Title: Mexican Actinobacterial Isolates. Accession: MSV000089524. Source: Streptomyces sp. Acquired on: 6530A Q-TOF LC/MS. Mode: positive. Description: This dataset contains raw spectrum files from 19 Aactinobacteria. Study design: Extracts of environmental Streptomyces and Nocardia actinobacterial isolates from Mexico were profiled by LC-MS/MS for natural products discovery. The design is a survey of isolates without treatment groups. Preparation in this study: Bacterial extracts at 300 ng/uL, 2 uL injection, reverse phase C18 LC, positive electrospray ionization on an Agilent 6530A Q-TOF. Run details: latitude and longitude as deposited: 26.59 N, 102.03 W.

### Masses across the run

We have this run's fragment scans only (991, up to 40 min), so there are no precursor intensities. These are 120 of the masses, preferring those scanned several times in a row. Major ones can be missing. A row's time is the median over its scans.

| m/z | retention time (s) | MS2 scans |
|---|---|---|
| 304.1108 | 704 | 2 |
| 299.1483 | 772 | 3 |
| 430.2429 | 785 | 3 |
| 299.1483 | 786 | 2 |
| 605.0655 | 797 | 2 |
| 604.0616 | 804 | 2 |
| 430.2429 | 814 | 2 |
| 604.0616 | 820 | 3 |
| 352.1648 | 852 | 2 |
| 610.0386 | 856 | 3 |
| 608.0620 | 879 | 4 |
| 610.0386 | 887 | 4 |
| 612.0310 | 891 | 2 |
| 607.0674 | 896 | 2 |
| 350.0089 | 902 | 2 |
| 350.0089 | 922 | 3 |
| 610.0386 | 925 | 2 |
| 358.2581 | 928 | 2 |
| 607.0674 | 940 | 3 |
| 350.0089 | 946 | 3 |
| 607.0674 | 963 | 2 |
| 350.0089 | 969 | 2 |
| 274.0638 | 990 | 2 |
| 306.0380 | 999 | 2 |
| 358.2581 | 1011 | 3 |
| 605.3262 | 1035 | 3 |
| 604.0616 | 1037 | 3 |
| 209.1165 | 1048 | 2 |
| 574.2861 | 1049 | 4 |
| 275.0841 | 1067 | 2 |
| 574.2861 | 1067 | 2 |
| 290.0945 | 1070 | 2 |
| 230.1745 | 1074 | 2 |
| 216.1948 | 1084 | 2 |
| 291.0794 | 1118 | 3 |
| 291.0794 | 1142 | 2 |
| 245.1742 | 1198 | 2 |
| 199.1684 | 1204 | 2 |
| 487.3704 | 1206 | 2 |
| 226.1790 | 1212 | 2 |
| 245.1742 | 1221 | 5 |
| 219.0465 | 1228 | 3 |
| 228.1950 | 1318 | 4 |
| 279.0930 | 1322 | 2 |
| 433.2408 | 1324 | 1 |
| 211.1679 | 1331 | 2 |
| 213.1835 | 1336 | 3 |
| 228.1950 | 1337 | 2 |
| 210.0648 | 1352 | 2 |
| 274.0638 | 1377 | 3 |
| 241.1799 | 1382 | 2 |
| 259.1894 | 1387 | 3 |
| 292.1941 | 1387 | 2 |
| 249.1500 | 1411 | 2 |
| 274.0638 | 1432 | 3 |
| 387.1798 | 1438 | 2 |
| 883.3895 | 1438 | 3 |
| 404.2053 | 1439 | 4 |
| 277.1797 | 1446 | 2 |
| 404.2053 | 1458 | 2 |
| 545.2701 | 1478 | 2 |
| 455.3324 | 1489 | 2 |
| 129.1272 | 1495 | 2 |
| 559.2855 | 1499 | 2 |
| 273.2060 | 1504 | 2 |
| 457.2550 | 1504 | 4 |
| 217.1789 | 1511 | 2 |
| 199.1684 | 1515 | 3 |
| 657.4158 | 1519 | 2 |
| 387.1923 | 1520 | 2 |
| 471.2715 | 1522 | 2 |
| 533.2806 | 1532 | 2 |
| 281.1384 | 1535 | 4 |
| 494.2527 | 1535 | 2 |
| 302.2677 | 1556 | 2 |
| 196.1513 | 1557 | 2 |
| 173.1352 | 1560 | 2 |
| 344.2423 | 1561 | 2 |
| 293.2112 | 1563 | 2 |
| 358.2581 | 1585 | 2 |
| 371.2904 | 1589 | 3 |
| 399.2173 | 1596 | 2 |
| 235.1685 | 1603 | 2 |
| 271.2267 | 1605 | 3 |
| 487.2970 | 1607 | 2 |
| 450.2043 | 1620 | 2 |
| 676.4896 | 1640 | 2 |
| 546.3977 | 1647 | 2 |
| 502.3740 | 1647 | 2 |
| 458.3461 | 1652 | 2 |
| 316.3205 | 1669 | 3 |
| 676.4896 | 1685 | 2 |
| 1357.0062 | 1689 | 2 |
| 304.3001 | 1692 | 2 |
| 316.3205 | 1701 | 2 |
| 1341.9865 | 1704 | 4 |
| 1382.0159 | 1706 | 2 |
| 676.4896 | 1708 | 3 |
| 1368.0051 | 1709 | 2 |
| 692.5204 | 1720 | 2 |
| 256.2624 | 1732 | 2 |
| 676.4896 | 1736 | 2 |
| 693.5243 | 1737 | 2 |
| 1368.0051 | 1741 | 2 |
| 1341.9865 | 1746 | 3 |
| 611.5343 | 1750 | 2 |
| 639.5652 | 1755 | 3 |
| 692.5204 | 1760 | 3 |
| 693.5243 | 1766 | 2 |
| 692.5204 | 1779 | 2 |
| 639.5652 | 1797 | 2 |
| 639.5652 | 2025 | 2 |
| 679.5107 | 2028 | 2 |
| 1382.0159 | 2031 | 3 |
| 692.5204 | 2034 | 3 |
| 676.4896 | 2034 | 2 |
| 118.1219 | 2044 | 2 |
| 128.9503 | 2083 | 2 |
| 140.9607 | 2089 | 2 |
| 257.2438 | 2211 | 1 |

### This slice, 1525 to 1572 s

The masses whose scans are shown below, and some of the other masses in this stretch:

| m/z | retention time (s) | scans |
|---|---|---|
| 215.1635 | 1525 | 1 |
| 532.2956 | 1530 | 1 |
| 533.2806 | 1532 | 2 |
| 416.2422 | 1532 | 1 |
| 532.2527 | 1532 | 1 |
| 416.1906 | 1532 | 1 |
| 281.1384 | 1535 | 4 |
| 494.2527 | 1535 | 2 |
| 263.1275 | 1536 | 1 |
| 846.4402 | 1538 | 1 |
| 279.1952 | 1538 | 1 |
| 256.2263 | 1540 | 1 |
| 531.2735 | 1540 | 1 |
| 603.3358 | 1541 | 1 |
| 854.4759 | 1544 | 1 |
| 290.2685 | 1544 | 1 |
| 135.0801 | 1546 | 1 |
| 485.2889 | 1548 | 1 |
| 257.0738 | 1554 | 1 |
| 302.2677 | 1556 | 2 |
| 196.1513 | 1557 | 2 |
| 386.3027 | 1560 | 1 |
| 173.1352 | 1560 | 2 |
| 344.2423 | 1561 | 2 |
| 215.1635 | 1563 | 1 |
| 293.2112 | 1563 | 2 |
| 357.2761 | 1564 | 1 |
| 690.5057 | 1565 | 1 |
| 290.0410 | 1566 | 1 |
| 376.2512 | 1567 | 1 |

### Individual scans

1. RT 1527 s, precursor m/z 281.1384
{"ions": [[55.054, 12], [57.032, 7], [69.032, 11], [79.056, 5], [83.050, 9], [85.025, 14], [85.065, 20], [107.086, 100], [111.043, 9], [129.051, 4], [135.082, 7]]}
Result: The ion is C15H21O5+. Confidence 0.99.

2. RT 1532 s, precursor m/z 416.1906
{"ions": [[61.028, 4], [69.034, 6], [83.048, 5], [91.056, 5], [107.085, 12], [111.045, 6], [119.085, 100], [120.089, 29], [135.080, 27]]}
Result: Ion formula probably C19H30NO9+. The call may need more than this one scan. Confidence 0.61.

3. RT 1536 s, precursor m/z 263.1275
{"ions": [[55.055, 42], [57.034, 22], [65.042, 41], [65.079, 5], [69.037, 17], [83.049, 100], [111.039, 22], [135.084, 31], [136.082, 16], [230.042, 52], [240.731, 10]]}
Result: Ion formula probably C15H19O4+.

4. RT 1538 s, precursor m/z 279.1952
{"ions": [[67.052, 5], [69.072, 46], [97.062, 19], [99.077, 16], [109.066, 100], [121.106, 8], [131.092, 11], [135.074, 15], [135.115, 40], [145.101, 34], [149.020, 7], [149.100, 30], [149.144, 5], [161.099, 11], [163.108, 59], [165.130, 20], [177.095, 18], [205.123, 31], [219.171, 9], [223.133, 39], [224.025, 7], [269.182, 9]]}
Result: Mass differences fit C4H8 to 223.133. Ion formula probably C17H27O3+. Confidence 0.68.

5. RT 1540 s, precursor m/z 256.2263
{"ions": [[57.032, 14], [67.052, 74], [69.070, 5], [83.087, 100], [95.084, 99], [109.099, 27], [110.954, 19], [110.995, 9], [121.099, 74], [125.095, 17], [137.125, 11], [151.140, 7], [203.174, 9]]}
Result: Ion formula probably C15H30NO2+. Confidence 0.55.

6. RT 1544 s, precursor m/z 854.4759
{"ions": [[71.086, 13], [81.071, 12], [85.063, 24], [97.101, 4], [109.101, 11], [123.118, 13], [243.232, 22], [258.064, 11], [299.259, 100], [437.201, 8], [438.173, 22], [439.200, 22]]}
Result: Fragments with one fitting formula: 123.118 C9H15+, 81.071 C6H9+, 71.086 C5H11+.

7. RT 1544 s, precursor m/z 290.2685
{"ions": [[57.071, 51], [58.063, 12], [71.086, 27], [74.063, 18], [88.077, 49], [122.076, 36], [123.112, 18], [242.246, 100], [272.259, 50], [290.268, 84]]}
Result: Mass differences fit H2O to 272.259. [M+H]+ of C16H35NO3; a weak lead is N,N-bis(2-hydroxyethyl)dodecan-1-amine oxide, CCCCCCCCCCCC[N+]([O-])(CCO)CCO or something close to it. Confidence 0.54.

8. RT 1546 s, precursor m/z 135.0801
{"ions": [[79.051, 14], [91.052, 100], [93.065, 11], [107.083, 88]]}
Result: The ion is C9H11O+. A better scan would help confirm this. Some main peaks are unassigned, so the spectrum may be mixed.

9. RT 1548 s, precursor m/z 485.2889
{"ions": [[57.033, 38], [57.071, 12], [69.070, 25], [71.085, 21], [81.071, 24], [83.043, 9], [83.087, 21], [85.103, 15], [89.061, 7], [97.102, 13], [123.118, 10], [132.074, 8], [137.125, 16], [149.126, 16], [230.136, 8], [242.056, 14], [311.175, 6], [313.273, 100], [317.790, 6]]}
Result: Fragments with one fitting formula: 83.087 C6H11+, 81.071 C6H9+, 71.085 C5H11+, 69.070 C5H9+, 57.033 C3H5O+.

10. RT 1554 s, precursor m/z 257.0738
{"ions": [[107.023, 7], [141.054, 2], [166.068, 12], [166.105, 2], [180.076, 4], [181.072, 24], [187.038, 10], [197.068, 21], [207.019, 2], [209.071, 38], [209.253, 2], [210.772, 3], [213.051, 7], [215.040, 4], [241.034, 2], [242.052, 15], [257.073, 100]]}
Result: Mass differences fit CH4S to 209.071. C14H13N2OS+; most likely C14H12N2OS as [M+H]+. No structure assigned.

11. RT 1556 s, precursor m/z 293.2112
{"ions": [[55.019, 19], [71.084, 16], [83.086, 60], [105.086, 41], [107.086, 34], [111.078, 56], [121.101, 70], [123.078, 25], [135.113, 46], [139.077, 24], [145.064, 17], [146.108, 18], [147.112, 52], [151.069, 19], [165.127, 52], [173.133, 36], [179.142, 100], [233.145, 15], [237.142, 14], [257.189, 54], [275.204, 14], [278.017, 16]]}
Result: The ion is C18H29O3+. Confidence 0.96.

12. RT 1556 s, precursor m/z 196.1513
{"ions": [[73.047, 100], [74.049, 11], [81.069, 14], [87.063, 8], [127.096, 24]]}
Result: Reads as siloxane background ion. Confidence 0.95.

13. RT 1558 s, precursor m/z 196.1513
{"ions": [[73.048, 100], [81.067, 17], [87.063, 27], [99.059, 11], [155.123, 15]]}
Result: Reads as siloxane background ion. Confidence 0.95.

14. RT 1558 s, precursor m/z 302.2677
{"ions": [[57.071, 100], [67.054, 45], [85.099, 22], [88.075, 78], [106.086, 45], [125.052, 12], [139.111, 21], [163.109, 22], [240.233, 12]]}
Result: C17H36NO3+; most likely C17H35NO3 as [M+H]+. No structure assigned. Confidence 0.78.

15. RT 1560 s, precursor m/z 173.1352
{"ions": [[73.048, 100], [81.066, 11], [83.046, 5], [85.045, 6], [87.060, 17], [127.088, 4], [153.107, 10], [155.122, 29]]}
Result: Reads as siloxane background ion. Confidence 0.95.

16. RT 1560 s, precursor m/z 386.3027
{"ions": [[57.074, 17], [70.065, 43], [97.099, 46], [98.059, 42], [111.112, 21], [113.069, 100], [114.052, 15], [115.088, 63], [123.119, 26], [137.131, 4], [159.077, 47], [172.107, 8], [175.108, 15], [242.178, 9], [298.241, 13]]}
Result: C20H40N3O4+; most likely C20H39N3O4 as [M+H]+. No structure assigned. Confidence 0.92.
Possible structures for C20H39N3O4 [M+H]+ (probability): Citrulline-C14:0, CCCCCCCCCCCCCC(=O)NC(CCCNC(N)=O)C(=O)O (in silico), p=11% | not listed, p=89%

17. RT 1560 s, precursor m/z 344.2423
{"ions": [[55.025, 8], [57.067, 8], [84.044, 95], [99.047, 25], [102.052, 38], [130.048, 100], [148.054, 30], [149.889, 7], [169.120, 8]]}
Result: The ion is C18H34NO5+. Some main peaks are unassigned, so the spectrum may be mixed.

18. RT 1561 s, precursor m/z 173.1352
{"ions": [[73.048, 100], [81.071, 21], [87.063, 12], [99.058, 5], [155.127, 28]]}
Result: Reads as siloxane background ion. Confidence 0.95.

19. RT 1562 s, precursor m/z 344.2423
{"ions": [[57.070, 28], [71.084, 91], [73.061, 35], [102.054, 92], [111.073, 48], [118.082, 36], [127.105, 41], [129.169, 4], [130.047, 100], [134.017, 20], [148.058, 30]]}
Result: C18H34NO5+; most likely C18H33NO5 as [M+H]+. No structure assigned.

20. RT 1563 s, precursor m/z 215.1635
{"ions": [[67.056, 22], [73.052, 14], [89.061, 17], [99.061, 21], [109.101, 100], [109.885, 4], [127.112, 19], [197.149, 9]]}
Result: Ion formula probably C12H23O3+. Confidence 0.76.

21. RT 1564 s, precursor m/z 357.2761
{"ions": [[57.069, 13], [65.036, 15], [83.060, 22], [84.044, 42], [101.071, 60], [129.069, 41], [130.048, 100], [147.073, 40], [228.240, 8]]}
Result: [M+H]+ of C19H36N2O4; a weak lead is Gln-C14:0, CCCCCCCCCCCCCC(=O)NC(CCC(N)=O)C(=O)O or something close to it. Confidence 0.66.

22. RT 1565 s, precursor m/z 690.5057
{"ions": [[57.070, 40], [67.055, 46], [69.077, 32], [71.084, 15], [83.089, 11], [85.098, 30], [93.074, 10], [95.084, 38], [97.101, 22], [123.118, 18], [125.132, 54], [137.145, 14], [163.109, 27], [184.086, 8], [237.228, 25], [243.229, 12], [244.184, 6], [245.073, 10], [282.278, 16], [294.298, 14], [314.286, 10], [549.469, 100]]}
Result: C37H73NO8P+; most likely C37H69O8P as [M+NH4]+. No structure assigned. Confidence 0.79.

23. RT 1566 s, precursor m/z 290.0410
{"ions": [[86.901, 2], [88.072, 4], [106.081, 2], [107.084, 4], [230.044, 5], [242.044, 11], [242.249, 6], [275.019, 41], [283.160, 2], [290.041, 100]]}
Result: Candidate ion formulas, none certain: C10H13NO7P+, score 0.15; C8H14NNaO7P+, score 0.08.

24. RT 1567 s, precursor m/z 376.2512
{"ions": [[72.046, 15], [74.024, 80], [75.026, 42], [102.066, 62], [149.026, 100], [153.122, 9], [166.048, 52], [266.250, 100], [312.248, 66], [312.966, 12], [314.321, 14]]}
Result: C19H38NO4S+; most likely C19H37NO4S as [M+H]+. No structure assigned. Confidence 0.79. Likely class: Carboxylic acids and derivatives. A better scan would help confirm this.

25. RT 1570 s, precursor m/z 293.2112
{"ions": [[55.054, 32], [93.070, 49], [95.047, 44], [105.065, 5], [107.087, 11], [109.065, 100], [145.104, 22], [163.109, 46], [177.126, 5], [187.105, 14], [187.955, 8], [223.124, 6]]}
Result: Ion formula probably C18H29O3+. A better scan would help confirm this. Confidence 0.72.
Possible structures for C18H28O3 [M+H]+ (probability): 8-[3-oxo-2-[(E)-pent-2-enyl]cyclopenten-1-yl]octanoic acid, CCC=CCC1=C(CCCCCCCC(=O)O)CCC1=O, p=10% | spongosoritin A, CCC=CC(CC)CC1(C)C=C(CC)C(=CC(=O)OC)O1, p=3% | not listed, p=87%

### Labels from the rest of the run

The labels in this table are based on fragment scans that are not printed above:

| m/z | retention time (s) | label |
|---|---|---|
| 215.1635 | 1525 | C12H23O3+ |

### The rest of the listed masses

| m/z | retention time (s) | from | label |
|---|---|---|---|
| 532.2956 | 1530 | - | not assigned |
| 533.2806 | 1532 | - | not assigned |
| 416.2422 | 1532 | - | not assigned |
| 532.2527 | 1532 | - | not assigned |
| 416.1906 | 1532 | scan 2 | tentatively C19H30NO9+ |
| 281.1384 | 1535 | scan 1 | C15H21O5+ |
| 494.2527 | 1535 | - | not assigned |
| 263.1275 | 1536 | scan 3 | tentatively C15H19O4+ |
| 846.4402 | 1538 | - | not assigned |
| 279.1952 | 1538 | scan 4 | tentatively C17H27O3+ |
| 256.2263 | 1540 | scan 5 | tentatively C15H30NO2+ |
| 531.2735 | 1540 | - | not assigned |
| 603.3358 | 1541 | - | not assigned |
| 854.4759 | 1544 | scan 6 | not assigned |
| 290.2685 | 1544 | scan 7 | tentatively N,N-bis(2-hydroxyethyl)dodecan-1-amine oxide or an isomer, C16H35NO3 [M+H]+, usually a lab contaminant |
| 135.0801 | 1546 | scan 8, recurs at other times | probably C9H11O+ (the spectrum may be mixed) (perhaps background, or a peak's tail) |
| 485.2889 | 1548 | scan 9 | not assigned |
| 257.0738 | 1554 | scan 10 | probably C14H12N2OS [M+H]+ |
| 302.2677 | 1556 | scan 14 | probably C17H35NO3 [M+H]+ |
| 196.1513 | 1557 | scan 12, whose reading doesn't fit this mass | not assigned |
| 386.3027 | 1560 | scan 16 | probably C20H39N3O4 [M+H]+ |
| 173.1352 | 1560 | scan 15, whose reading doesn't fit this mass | not assigned |
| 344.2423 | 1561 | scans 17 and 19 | probably C18H33NO5 [M+H]+ |
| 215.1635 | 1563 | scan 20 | tentatively C12H23O3+ |
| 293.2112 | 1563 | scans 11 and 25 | C18H29O3+ |
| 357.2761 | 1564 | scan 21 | tentatively Gln-C14:0 or an isomer, C19H36N2O4 [M+H]+ |
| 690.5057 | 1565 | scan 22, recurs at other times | probably C37H69O8P [M+NH4]+ (perhaps background, or a peak's tail) |
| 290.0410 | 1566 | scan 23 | not assigned |
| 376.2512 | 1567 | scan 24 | probably C19H37NO4S [M+H]+ |